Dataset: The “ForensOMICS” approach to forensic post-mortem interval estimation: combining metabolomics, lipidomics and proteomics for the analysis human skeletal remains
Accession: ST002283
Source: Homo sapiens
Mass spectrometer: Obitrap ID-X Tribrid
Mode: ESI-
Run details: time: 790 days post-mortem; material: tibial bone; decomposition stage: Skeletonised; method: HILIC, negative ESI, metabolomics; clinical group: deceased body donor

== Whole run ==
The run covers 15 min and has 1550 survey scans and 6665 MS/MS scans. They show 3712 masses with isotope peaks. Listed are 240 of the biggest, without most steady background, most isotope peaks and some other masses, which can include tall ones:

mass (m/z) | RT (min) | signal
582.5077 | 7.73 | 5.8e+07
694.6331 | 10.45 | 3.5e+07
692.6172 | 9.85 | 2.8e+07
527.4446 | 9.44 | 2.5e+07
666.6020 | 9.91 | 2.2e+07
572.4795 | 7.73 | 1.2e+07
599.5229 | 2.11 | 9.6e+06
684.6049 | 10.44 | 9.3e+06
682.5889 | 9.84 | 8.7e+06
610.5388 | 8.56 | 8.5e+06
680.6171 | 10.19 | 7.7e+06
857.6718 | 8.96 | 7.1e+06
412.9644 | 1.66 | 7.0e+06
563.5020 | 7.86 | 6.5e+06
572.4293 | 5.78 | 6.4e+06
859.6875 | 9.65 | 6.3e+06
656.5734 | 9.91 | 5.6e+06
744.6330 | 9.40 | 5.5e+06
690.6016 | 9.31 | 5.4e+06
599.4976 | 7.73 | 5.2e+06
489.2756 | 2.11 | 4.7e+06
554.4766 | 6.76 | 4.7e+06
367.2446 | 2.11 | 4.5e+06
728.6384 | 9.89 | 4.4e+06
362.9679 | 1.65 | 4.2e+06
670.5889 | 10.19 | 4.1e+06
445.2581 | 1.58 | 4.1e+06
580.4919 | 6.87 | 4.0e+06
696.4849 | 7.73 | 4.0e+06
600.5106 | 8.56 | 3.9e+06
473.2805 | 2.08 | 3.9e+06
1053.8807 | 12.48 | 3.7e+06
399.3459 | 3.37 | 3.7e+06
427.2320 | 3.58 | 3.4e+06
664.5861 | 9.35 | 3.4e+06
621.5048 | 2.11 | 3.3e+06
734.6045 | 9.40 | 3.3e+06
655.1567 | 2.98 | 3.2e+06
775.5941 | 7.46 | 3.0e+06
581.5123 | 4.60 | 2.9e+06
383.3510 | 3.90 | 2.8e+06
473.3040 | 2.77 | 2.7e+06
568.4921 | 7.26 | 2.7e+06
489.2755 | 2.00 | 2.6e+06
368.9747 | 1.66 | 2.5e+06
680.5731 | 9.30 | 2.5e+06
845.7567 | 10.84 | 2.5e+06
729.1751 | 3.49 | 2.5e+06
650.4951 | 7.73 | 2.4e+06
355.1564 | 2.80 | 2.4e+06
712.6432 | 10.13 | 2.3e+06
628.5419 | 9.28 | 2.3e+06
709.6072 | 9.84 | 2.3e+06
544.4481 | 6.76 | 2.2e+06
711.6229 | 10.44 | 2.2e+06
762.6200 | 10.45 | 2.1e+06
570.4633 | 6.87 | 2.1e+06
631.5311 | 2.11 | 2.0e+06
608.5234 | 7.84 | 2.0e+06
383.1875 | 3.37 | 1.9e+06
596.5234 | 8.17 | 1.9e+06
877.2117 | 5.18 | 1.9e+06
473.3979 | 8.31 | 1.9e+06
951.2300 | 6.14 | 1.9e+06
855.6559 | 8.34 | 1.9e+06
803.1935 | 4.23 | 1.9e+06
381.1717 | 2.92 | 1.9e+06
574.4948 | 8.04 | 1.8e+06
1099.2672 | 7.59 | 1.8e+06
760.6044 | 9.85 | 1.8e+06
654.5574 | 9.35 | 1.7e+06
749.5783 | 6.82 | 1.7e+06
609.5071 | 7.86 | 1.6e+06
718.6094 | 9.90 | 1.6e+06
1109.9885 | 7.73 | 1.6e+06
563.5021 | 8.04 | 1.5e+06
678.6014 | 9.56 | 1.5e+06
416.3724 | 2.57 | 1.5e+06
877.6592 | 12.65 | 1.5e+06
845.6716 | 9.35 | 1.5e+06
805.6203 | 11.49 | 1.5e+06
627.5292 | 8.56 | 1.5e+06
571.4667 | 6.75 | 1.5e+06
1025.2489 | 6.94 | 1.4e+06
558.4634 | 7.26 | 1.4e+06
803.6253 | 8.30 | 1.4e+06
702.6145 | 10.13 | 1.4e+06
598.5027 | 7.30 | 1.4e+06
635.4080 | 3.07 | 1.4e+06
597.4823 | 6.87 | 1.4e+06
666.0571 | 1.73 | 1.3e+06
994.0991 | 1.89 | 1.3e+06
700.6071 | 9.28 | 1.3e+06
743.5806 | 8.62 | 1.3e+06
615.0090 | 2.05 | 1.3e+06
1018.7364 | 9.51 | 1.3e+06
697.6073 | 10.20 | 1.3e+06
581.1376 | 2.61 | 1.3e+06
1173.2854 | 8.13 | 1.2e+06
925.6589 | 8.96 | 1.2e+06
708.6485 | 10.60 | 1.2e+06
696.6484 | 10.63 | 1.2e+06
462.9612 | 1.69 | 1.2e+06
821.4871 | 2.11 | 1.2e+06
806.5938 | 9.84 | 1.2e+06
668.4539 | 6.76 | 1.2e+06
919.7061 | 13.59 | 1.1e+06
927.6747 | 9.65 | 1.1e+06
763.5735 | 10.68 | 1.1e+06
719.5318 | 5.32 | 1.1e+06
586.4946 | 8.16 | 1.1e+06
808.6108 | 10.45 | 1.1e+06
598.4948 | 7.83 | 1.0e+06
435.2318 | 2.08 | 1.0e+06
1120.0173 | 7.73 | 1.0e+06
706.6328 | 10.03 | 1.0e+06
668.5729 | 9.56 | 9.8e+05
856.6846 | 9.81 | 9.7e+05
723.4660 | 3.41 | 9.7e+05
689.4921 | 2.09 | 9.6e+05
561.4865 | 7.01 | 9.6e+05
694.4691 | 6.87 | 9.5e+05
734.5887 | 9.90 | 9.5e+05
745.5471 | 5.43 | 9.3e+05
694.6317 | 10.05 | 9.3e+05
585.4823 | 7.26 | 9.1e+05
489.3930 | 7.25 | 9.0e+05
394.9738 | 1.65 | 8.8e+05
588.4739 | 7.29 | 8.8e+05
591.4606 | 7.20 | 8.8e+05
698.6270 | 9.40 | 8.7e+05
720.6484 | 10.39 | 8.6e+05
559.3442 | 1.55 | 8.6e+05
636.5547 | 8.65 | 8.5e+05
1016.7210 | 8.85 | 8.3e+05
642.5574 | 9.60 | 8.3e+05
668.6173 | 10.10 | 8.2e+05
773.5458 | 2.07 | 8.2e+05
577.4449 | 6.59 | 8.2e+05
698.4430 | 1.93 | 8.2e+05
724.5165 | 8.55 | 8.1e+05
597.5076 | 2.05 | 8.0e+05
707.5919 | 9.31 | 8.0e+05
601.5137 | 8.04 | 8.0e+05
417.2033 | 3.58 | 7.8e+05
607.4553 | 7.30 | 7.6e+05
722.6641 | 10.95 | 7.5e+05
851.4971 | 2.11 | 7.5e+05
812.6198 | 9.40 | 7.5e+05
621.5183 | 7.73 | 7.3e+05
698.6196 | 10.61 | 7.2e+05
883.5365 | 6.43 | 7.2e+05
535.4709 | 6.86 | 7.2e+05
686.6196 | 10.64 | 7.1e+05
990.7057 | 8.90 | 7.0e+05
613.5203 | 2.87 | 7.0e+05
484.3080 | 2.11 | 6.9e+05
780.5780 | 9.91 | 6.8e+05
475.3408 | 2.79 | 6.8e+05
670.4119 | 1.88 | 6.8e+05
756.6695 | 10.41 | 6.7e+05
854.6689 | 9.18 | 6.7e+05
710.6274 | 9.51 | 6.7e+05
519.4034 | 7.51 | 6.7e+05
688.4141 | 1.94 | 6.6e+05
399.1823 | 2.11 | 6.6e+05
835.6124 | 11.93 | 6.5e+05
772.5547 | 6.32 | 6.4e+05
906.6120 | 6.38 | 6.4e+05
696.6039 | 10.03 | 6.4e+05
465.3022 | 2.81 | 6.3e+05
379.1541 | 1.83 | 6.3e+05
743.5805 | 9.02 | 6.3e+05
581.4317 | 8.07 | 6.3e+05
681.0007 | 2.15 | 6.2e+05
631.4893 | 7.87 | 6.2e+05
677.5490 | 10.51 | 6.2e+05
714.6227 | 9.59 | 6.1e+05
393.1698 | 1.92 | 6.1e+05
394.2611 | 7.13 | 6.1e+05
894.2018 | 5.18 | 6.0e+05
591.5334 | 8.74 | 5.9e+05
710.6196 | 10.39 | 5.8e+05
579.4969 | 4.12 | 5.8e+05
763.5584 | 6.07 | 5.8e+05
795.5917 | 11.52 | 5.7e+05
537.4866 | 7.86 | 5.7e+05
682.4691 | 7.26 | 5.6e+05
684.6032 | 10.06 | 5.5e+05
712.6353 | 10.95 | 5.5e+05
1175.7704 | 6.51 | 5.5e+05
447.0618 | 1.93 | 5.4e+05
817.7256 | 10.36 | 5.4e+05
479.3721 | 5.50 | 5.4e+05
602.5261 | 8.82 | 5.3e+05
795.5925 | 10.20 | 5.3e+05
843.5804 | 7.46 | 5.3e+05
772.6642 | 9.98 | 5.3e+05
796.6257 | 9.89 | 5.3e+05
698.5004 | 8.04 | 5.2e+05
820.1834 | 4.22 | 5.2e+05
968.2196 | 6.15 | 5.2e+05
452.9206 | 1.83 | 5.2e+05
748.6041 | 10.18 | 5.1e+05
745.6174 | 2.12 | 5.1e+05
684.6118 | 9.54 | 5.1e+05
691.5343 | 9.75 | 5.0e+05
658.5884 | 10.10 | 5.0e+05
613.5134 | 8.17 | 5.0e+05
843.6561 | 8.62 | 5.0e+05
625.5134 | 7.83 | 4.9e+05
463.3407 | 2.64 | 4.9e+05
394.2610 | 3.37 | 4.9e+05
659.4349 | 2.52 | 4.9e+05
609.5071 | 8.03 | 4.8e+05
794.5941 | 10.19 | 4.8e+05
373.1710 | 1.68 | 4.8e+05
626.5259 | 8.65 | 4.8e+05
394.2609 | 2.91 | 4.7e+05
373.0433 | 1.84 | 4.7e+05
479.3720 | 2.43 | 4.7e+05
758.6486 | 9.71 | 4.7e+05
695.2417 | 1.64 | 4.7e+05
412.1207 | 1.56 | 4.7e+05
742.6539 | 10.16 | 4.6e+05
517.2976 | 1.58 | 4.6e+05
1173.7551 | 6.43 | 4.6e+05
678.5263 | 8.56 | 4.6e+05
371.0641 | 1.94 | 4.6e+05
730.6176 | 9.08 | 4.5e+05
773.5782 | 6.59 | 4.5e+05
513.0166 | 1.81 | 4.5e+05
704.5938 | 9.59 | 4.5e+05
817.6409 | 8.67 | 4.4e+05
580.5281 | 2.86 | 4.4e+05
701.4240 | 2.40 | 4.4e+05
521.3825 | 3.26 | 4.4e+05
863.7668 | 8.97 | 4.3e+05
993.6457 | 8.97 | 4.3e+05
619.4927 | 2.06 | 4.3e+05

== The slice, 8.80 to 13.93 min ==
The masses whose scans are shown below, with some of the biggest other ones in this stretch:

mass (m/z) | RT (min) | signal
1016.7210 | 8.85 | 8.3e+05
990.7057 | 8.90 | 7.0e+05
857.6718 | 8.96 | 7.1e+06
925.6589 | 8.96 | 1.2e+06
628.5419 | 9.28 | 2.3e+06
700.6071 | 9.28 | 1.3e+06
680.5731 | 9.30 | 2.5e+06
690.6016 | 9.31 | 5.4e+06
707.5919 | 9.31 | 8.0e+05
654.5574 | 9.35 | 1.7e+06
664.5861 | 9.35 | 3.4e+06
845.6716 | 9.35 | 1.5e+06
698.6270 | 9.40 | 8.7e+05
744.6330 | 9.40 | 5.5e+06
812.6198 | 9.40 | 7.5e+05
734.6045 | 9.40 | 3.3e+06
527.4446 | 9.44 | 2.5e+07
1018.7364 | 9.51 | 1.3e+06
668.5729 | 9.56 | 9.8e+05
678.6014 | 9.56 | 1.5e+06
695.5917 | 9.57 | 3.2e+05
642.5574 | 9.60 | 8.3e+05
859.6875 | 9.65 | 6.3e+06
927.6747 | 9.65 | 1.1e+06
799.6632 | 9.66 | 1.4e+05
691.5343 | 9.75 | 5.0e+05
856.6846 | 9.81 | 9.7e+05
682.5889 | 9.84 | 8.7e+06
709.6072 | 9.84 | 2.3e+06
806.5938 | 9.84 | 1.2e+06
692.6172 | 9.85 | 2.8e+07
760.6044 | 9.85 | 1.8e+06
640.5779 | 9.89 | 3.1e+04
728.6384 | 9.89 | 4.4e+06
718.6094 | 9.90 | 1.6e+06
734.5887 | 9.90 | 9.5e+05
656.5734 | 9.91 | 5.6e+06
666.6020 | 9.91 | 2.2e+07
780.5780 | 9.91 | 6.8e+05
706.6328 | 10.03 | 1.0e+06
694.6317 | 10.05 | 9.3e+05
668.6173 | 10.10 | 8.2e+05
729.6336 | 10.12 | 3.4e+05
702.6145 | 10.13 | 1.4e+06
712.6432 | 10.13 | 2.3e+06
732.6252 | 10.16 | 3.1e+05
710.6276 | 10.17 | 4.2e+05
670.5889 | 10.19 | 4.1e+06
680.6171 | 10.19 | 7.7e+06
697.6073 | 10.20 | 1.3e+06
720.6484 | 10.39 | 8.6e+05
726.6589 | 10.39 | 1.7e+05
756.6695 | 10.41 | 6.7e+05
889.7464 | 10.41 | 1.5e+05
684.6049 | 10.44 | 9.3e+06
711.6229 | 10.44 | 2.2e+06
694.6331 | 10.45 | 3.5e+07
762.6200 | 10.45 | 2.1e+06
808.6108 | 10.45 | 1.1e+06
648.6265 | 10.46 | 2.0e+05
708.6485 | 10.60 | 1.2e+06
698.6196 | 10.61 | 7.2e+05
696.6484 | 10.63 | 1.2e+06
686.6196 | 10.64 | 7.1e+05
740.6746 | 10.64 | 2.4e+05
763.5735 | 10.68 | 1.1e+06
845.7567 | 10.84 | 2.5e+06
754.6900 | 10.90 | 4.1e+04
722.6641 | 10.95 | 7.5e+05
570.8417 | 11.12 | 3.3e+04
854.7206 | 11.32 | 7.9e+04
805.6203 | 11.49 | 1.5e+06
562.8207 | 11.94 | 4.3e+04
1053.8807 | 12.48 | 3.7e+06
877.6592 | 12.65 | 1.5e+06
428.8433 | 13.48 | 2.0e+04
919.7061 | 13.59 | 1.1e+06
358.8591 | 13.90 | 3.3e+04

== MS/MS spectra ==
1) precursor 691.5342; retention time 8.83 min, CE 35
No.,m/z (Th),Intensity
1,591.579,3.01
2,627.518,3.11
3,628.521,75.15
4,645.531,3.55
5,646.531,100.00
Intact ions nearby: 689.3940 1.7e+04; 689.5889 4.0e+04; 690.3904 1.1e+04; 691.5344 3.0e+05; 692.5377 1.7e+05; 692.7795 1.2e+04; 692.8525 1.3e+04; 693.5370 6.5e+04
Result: Formula candidates: C38H75O10-, score 0.27.

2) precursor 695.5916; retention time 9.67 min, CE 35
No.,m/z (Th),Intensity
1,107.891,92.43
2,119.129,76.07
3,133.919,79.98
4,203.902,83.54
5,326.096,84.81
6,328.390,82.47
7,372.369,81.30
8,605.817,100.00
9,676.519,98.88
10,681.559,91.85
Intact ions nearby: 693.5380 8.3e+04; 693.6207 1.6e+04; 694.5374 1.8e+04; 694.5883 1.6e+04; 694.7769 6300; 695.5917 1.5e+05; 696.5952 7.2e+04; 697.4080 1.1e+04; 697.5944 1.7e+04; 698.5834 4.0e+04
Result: Likely inorganic or metal-containing ion. Estimated probability 0.65.

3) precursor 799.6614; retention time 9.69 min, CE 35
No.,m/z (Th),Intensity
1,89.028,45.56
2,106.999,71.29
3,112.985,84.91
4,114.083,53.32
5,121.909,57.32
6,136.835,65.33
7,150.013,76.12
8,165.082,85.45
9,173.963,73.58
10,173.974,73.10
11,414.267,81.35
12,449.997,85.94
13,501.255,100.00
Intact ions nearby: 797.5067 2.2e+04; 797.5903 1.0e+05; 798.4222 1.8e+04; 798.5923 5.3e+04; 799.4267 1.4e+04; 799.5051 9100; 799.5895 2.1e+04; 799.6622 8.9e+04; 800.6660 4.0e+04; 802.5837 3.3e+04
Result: The ion is C46H92N2O6P-. Another ion of the same compound would help confirm this. Some main peaks are unassigned, so the spectrum may be mixed.

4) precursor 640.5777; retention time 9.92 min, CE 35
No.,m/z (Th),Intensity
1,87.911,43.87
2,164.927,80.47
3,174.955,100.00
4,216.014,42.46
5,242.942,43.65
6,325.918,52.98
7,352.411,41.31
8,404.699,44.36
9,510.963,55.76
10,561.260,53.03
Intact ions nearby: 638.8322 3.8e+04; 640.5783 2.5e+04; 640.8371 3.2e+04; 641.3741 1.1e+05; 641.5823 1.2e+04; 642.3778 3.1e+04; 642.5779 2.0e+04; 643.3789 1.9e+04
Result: Likely inorganic or metal-containing ion. Estimated probability 0.65. The spectrum may be mixed.

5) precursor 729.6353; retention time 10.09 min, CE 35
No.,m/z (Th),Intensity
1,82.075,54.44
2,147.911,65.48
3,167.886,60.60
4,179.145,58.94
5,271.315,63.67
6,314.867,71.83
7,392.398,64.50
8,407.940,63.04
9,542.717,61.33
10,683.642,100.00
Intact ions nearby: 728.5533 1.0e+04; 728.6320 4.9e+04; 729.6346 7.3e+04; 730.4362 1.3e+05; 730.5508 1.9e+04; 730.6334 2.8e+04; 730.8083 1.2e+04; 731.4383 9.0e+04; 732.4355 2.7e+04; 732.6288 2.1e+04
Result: Best ion formula, uncertain: C43H86NO7-. What was isolated is the M+1 isotope of that ion.

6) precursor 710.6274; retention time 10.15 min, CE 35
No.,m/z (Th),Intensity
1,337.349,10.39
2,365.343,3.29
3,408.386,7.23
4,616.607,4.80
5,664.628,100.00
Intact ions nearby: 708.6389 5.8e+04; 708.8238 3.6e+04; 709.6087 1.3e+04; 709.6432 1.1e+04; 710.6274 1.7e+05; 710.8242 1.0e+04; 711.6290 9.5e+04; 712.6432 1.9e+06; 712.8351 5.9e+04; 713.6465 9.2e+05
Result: Likely the lipid Cer 42:1;O3 (C42H83NO4, [M+HCOO]-). Estimated probability 0.77.
Peaks: 664.628 C42H82NO4- loss of CH2O2 | 616.607 C41H78NO2- loss of C2H6O4 | 408.386 C26H50NO2- | 337.349 C23H45O-

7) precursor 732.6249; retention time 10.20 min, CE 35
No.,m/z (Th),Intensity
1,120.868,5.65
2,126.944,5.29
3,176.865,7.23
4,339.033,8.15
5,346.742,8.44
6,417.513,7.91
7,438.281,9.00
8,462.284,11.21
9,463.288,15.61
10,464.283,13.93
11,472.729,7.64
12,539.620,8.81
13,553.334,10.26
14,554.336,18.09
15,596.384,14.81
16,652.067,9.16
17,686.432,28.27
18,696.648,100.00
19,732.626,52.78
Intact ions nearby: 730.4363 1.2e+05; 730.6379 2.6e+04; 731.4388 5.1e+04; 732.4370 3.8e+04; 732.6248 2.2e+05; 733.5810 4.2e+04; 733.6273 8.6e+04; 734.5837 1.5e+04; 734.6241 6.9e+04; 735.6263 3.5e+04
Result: C43H87ClNO5-; most likely C43H87NO5 as [M+Cl]-. No structure assigned.

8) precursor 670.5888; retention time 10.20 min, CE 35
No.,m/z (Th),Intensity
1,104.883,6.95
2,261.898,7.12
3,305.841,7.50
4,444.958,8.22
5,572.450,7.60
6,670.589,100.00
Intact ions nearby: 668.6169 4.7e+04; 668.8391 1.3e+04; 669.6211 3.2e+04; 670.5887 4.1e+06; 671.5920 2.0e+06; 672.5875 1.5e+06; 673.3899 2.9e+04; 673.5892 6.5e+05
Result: Likely inorganic or metal-containing ion. Estimated probability 0.65.

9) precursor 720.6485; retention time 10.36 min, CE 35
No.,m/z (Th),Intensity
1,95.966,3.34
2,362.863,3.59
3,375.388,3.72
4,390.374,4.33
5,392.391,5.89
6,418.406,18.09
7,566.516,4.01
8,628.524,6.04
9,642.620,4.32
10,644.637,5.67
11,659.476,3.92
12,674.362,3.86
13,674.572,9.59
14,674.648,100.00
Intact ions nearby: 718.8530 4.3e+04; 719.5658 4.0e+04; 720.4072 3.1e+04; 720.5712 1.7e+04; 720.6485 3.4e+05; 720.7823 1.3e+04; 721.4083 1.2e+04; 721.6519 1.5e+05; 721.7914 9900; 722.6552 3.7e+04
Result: The ion is C45H86NO5-. Estimated probability 1.00.
Peaks: 674.648 C44H84NO3- loss of CH2O2 | 644.637 C43H82NO2- loss of C2H4O3 | 642.620 C43H80NO2- loss of C2H6O3 | 566.516 C35H68NO4- | 418.406 C28H52NO- | 392.391 C26H50NO- | 390.374 C26H48NO-

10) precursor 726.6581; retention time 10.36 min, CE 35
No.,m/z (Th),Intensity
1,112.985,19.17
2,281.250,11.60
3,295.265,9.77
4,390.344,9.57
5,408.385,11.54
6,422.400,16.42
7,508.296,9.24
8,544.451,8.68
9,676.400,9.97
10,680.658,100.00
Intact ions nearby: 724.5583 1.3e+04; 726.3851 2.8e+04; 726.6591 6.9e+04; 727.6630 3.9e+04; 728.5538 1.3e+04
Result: C44H88NO6-; most likely C43H87NO4 as [M+HCOO]-. No structure assigned. Estimated probability 0.93.
Peaks: 680.658 C43H86NO4- loss of CH2O2 | 544.451 C31H62NO6- | 422.400 C27H52NO2- | 408.385 C26H50NO2- | 295.265 C19H35O2- | 281.250 C18H33O2-

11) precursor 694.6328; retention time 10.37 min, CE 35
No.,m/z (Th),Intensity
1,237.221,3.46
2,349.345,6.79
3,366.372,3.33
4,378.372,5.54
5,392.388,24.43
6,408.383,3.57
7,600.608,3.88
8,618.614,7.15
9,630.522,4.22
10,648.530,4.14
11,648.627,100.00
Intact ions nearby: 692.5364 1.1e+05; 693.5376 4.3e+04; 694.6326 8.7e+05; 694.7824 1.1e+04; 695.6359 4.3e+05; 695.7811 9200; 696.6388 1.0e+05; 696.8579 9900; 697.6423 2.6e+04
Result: The ion is C43H84NO5-. Estimated probability 1.00.
Peaks: 648.627 C42H82NO3- loss of CH2O2 | 618.614 C41H80NO2- loss of C2H4O3 | 392.388 C26H50NO- | 378.372 C25H48NO- | 349.345 C24H45O-

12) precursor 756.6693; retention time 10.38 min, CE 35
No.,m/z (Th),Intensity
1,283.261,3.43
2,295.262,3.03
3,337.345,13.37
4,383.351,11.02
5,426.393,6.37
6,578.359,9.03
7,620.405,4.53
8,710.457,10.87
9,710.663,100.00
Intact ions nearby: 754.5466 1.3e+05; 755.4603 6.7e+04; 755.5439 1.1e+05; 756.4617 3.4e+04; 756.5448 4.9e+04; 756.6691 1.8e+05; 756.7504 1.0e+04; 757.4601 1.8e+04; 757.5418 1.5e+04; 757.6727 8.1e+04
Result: The ion is C45H90NO7-. Estimated probability 1.00.
Peaks: 710.663 C44H88NO5- loss of CH2O2 | 426.393 C26H52NO3- | 383.351 C24H47O3- | 337.345 C23H45O-

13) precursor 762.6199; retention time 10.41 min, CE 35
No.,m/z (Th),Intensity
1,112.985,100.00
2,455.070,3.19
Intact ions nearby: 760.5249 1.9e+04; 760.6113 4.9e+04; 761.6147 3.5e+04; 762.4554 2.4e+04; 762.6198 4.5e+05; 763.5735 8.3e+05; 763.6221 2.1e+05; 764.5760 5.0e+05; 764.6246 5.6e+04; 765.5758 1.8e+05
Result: Elutes with scan 11, and together they fit one molecule, C42H83NO3, as [M+HCOO]- there and [M+HCOO+HCOONa]- here. That would make the ion C44H85NNaO7-.
Peaks: 112.985 C2H2NaO4-

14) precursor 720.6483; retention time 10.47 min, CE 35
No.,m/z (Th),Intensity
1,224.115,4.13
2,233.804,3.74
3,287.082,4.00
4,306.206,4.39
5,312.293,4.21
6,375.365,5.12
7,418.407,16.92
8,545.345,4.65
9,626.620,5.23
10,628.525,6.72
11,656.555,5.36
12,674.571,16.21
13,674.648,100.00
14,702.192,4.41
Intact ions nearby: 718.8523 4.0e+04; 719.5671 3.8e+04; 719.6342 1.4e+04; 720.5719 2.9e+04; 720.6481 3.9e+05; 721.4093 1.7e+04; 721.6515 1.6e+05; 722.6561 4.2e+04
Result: The ion is C45H86NO5-. Estimated probability 0.92.
Peaks: 674.648 C44H84NO3- loss of CH2O2 | 626.620 C43H80NO- loss of C2H6O4 | 418.407 C28H52NO- | 375.365 C26H47O- | 306.206 C18H28NO3-

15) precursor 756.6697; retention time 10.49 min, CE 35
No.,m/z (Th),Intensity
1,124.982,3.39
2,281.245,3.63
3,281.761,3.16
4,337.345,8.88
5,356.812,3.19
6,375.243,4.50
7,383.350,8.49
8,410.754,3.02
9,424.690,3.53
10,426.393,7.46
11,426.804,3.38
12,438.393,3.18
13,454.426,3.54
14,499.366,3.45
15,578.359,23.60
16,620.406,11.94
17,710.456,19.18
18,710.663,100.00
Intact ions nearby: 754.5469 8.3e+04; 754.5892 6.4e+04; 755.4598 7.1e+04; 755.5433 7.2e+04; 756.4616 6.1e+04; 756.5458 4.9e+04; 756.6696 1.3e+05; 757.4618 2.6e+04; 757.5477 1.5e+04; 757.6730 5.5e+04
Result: The ion is C45H90NO7-. Estimated probability 1.00. Likely class: Sphingolipids.
Peaks: 710.663 C44H88NO5- loss of CH2O2 | 426.393 C26H52NO3- | 383.350 C24H47O3- | 337.345 C23H45O-

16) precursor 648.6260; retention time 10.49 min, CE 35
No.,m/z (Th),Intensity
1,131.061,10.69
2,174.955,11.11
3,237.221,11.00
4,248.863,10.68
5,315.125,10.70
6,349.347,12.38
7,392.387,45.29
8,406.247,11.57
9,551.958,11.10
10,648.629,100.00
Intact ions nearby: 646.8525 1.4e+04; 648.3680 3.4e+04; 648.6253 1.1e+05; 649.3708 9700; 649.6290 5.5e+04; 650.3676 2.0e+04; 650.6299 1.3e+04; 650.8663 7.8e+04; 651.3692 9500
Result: Appears at about the same time as scan 11, and the two masses fit one molecule, C42H83NO3, as [M+HCOO]- there and [M-H]- here. Likely the lipid Cer 42:1;O2 (C42H83NO3, [M-H]-). Estimated probability 0.75.
Peaks: 648.629 precursor | 392.387 C26H50NO- | 349.347 C24H45O- | 237.221 C16H29O-

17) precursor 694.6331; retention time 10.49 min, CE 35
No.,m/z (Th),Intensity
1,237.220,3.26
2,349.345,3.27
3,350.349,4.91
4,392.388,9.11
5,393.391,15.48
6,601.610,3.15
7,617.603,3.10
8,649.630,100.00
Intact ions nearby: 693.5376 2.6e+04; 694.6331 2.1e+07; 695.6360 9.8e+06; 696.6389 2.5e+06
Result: Appears at about the same time as scan 16, and the two masses fit one molecule, C42H83NO3, as [M-H]- there and [M+HCOO]- here. So this ion is probably C43H84NO5-.
Peaks: 392.388 C26H50NO-

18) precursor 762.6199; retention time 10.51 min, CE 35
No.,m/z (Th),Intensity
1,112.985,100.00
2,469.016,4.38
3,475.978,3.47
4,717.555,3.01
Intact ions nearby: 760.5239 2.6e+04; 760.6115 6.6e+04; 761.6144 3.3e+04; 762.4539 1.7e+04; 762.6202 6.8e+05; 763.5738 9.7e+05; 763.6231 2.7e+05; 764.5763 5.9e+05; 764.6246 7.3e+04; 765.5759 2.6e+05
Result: Appears at about the same time as scan 16, and the two masses fit one molecule, C42H83NO3, as [M-H]- there and [M+CF3COO]- here. Going by this scan only: The ion is C44H85NNaO7-. Another ion of the same compound would help confirm this. Estimated probability 0.92.
Peaks: 112.985 C2H2NaO4-

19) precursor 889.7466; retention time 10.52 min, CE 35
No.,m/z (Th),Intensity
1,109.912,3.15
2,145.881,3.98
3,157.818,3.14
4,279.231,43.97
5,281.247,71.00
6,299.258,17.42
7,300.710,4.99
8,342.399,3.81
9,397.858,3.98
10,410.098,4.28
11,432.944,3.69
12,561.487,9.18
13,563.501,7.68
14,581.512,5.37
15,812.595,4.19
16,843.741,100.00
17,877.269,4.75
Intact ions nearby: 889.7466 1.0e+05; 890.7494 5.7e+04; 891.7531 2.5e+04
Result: Best ion formula, uncertain: C55H101O8-. Estimated probability 0.63.
Peaks: 843.741 C54H99O6- loss of CH2O2 | 581.512 C36H69O5- | 563.501 C36H67O4- | 561.487 C36H65O4- | 299.258 C18H35O3- | 281.247 C18H33O2- | 279.231 C18H31O2-

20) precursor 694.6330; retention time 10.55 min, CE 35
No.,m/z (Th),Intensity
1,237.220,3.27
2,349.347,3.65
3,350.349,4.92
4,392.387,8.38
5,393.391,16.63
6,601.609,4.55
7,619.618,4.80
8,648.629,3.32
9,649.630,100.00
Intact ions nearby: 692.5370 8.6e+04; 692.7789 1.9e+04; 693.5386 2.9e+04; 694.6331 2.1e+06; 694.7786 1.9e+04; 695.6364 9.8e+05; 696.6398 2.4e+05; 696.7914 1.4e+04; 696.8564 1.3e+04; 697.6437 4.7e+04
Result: Elutes with scan 16, and together they fit one molecule, C42H83NO3, as [M-H]- there and [M+HCOO]- here. That would make the ion C43H84NO5-.
Peaks: 392.387 C26H50NO-

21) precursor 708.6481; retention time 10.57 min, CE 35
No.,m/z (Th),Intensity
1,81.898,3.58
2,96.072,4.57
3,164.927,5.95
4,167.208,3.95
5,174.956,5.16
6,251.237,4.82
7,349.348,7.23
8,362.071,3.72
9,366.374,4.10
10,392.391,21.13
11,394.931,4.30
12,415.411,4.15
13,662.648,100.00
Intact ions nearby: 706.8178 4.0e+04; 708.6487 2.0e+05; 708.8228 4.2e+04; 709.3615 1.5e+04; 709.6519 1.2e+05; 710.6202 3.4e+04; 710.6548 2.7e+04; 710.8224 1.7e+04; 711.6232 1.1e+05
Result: C44H86NO5-; most likely C43H85NO3 as [M+HCOO]-. No structure assigned. Estimated probability 0.97.
Peaks: 662.648 C43H84NO3- loss of CH2O2 | 415.411 C26H55O3- | 392.391 C26H50NO- | 366.374 C24H48NO- | 349.348 C24H45O- | 251.237 C17H31O-

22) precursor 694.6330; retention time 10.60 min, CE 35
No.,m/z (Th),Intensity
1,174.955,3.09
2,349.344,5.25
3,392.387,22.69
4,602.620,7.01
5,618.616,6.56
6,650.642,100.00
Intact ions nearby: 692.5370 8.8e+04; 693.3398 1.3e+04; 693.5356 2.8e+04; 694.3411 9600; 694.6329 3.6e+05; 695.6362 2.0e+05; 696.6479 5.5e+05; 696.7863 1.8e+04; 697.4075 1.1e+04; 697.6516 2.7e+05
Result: Elutes with scan 16, and the two masses fit one molecule, C42H83NO3, as [M-H]- there and [M+HCOO]- here. So this ion is probably C43H84NO5-.
Peaks: 650.642 C42H84NO3- loss of CO2 | 618.616 C41H80NO2- loss of C2H4O3 | 602.620 C41H80NO- loss of C2H4O4 | 392.387 C26H50NO- | 349.344 C24H45O-

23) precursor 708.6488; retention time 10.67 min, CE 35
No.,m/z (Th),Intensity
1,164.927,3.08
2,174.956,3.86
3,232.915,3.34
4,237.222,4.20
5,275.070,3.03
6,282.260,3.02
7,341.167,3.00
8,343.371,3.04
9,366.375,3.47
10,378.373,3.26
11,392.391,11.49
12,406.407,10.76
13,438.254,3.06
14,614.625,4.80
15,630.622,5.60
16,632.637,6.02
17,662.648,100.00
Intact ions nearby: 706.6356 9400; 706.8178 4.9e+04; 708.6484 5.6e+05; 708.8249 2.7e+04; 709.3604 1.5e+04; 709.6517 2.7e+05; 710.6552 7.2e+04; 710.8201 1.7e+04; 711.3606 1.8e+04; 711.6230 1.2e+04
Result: The ion is C44H86NO5-. Estimated probability 1.00. Likely class: Sphingolipids.
Peaks: 662.648 C43H84NO3- loss of CH2O2 | 632.637 C42H82NO2- loss of C2H4O3 | 630.622 C42H80NO2- loss of C2H6O3 | 614.625 C42H80NO- loss of C2H6O4 | 406.407 C27H52NO- | 392.391 C26H50NO- | 237.222 C16H29O-

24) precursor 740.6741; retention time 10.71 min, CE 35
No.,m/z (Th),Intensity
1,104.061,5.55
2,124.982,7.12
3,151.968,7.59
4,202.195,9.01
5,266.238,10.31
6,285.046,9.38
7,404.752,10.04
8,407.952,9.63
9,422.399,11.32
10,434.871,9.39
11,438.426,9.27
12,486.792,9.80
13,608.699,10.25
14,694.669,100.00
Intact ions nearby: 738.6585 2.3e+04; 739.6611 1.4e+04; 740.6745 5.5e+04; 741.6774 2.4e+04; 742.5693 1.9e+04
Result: The ion is C45H90NO6-. Estimated probability 0.91.
Peaks: 694.669 C44H88NO4- loss of CH2O2 | 438.426 C28H56NO2- | 422.399 C27H52NO2-

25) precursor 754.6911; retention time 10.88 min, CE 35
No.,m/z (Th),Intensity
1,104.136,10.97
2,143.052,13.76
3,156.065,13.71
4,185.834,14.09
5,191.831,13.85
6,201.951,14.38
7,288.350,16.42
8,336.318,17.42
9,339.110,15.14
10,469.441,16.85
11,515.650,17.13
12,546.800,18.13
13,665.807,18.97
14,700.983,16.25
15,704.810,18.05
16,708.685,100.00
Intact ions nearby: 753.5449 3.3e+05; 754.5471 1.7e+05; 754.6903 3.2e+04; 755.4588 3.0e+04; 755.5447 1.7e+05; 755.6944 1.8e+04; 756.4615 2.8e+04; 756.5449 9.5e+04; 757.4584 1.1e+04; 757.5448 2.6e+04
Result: Best ion formula, uncertain: C46H92NO6-. Some main peaks are unassigned, so the spectrum may be mixed. The spectrum may be mixed.

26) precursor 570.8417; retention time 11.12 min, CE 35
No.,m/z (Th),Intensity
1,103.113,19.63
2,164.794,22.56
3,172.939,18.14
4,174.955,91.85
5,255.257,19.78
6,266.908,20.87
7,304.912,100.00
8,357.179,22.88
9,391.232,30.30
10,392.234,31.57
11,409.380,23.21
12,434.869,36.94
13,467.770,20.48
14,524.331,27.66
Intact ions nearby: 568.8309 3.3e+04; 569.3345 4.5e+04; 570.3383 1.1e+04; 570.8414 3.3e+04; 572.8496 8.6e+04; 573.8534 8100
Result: Likely inorganic or metal-containing ion. Estimated probability 0.80.

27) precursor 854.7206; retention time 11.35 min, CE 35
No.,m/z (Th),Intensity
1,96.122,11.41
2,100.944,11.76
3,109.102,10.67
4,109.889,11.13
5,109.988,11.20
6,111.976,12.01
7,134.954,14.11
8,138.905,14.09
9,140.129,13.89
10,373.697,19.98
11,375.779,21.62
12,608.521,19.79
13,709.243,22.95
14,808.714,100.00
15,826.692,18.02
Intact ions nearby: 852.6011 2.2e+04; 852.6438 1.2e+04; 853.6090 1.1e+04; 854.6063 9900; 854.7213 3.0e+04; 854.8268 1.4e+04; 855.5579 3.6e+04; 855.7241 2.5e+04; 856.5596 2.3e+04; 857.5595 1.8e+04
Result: Mass differences fit C2H4 to 826.692, CH2O2 to 808.714.

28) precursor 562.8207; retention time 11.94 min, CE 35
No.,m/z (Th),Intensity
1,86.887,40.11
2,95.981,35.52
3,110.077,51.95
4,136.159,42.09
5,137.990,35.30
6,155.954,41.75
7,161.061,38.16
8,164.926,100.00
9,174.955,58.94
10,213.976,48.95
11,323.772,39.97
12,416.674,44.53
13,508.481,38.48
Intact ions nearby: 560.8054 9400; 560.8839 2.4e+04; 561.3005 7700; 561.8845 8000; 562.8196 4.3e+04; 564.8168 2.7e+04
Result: Likely inorganic or metal-containing ion. Estimated probability 0.65.

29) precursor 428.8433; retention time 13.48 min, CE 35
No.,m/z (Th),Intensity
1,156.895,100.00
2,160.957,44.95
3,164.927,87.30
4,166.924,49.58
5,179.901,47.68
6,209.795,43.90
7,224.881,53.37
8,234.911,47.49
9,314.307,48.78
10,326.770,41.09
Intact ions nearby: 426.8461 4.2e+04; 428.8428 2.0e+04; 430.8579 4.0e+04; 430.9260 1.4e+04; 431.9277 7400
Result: Likely inorganic or metal-containing ion. Estimated probability 0.65.

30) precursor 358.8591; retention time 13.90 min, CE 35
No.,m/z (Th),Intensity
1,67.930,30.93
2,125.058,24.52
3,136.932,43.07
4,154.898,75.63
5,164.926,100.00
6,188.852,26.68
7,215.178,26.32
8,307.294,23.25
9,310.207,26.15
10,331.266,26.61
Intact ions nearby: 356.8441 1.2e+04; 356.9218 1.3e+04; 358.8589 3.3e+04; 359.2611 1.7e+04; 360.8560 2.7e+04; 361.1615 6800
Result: Likely inorganic or metal-containing ion. A better scan would help confirm this. Estimated probability 0.78.

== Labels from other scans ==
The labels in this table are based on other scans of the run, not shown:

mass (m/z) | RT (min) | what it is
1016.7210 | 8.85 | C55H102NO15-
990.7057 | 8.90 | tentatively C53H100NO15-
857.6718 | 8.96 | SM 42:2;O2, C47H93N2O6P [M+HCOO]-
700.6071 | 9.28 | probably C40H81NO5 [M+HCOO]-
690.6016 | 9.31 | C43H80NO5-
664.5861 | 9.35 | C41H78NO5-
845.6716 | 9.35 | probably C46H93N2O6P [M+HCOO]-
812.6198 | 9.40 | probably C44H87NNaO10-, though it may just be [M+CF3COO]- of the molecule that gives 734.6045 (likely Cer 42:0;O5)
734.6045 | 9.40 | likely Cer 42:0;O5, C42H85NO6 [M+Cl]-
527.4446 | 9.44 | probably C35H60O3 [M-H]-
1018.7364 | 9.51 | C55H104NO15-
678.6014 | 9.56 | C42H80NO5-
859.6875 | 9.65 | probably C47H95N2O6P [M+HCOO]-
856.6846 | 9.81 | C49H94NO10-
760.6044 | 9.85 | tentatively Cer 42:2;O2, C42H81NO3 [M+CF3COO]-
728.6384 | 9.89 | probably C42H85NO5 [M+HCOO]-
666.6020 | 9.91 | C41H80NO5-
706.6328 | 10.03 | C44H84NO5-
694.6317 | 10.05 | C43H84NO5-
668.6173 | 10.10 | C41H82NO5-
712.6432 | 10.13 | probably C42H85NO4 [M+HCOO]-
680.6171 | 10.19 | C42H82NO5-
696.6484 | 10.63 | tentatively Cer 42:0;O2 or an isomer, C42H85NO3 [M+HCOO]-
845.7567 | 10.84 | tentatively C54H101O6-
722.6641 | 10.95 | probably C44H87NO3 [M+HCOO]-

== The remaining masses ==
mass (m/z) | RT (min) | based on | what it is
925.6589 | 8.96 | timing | probably [M+HCOO+HCOONa]- of the molecule that gives 857.6718 (SM 42:2;O2)
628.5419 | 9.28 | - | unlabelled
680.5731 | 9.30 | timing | probably [M+Cl]- of the molecule that gives 690.6016 (C42H79NO3)
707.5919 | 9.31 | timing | probably [M+NO3]- of the molecule that gives 690.6016 (C42H79NO3)
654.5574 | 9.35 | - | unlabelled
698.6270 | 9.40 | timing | probably [M-H]- of the molecule that gives 734.6045 (likely Cer 42:0;O5)
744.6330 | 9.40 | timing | probably [M+HCOO]- of the molecule that gives 734.6045 (likely Cer 42:0;O5)
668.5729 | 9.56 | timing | probably [M+Cl]- of the molecule that gives 678.6014 (C41H79NO3)
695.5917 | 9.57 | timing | probably [M+NO3]- of the molecule that gives 678.6014 (C41H79NO3)
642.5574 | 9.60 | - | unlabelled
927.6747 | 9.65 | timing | probably [M+HCOO+HCOONa]- of the molecule that gives 859.6875 (C47H95N2O6P)
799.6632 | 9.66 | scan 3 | probably C46H92N2O6P- (the spectrum may be mixed)
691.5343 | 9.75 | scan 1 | unlabelled
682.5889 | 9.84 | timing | probably [M+Cl]- of the molecule that gives 760.6044 (tentatively Cer 42:2;O2)
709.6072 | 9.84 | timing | probably [M+NO3]- of the molecule that gives 760.6044 (tentatively Cer 42:2;O2)
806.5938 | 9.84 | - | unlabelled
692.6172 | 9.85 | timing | probably [M+HCOO]- of the molecule that gives 760.6044 (tentatively Cer 42:2;O2)
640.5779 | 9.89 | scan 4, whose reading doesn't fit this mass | unlabelled
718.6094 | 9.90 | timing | probably [M+Cl]- of the molecule that gives 728.6384 (C42H85NO5)
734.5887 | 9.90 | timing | probably [M+HCOO+HCOONa]- of the molecule that gives 666.6020 (C40H79NO3)
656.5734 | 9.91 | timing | probably [M+Cl]- of the molecule that gives 666.6020 (C40H79NO3)
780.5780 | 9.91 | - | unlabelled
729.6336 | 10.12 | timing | probably [M+NO3]- of the molecule that gives 712.6432 (C42H85NO4)
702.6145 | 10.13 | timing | probably [M+Cl]- of the molecule that gives 712.6432 (C42H85NO4)
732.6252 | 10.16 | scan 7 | probably C43H87NO5 [M+Cl]-
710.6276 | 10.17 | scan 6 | likely Cer 42:1;O3, C42H83NO4 [M+HCOO]-
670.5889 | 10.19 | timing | probably [M+Cl]- of the molecule that gives 680.6171 (C41H81NO3)
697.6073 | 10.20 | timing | probably [M+NO3]- of the molecule that gives 680.6171 (C41H81NO3)
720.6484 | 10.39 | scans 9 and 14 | C45H86NO5-
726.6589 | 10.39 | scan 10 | probably C43H87NO4 [M+HCOO]-
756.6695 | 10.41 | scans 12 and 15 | C45H90NO7-
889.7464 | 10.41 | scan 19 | tentatively C55H101O8-
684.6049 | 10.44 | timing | probably [M+Cl]- of the molecule that gives 648.6265 (likely Cer 42:1;O2)
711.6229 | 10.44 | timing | probably [M+NO3]- of the molecule that gives 648.6265 (likely Cer 42:1;O2)
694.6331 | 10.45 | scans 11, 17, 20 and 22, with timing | probably [M+HCOO]- of the molecule that gives 648.6265 (likely Cer 42:1;O2)
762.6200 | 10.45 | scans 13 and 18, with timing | probably C44H85NNaO7-, though it may just be [M+CF3COO]- of the molecule that gives 648.6265 (likely Cer 42:1;O2)
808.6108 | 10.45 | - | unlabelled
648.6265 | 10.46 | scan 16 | likely Cer 42:1;O2, C42H83NO3 [M-H]-
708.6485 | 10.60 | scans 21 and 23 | probably C43H85NO3 [M+HCOO]-
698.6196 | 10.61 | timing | probably [M+Cl]- of the molecule that gives 708.6485 (C43H85NO3)
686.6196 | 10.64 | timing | probably [M+Cl]- of the molecule that gives 696.6484 (tentatively Cer 42:0;O2 or an isomer)
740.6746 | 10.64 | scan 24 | C45H90NO6-
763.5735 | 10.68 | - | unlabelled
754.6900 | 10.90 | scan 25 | tentatively C46H92NO6- (the spectrum may be mixed)
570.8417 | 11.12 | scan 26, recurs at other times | probably an inorganic or metal-containing ion (perhaps background, or a peak's tail)
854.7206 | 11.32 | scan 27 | unlabelled
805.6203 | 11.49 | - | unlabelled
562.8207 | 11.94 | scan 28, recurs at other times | probably an inorganic or metal-containing ion (perhaps background, or a peak's tail)
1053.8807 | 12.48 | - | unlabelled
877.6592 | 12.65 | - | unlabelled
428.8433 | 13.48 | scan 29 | probably an inorganic or metal-containing ion
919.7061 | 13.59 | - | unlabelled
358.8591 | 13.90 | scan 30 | probably an inorganic or metal-containing ion

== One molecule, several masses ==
- At 8.96 min, 2 masses probably come from one molecule, SM 42:2;O2 (C47H93N2O6P): 857.6718 [M+HCOO]- and 925.6589 [M+HCOO+HCOONa]-.
- At 9.31 min, 3 masses probably come from one molecule, C42H79NO3: 690.6016 [M+HCOO]-, 680.5731 [M+Cl]- and 707.5919 [M+NO3]-.
- At 9.40 min, 3 masses probably come from one molecule, likely Cer 42:0;O5 (C42H85NO6): 734.6045 [M+Cl]-, 698.6270 [M-H]- and 744.6330 [M+HCOO]-.
- At 9.56 min, 3 masses probably come from one molecule, C41H79NO3: 678.6014 [M+HCOO]-, 668.5729 [M+Cl]- and 695.5917 [M+NO3]-.
- At 9.65 min, 2 masses probably come from one molecule, C47H95N2O6P: 859.6875 [M+HCOO]- and 927.6747 [M+HCOO+HCOONa]-.
- At 9.85 min, 4 masses probably come from one molecule, tentatively Cer 42:2;O2 (C42H81NO3): 760.6044 [M+CF3COO]-, 692.6172 [M+HCOO]-, 682.5889 [M+Cl]- and 709.6072 [M+NO3]-.
- At 9.89 min, 2 masses probably come from one molecule, C42H85NO5: 728.6384 [M+HCOO]- and 718.6094 [M+Cl]-.
- At 9.91 min, 3 masses probably come from one molecule, C40H79NO3: 666.6020 [M+HCOO]-, 656.5734 [M+Cl]- and 734.5887 [M+HCOO+HCOONa]-.
- At 10.13 min, 3 masses probably come from one molecule, C42H85NO4: 712.6432 [M+HCOO]-, 702.6145 [M+Cl]- and 729.6336 [M+NO3]-.
- At 10.19 min, 3 masses probably come from one molecule, C41H81NO3: 680.6171 [M+HCOO]-, 670.5889 [M+Cl]- and 697.6073 [M+NO3]-.
- At 10.46 min, 4 masses probably come from one molecule, likely Cer 42:1;O2 (C42H83NO3): 648.6265 [M-H]-, 694.6331 [M+HCOO]-, 684.6049 [M+Cl]- and 711.6229 [M+NO3]-.
- At 10.60 min, 2 masses probably come from one molecule, C43H85NO3: 708.6485 [M+HCOO]- and 698.6196 [M+Cl]-.
- At 10.63 min, 2 masses probably come from one molecule, tentatively Cer 42:0;O2 or an isomer (C42H85NO3): 696.6484 [M+HCOO]- and 686.6196 [M+Cl]-.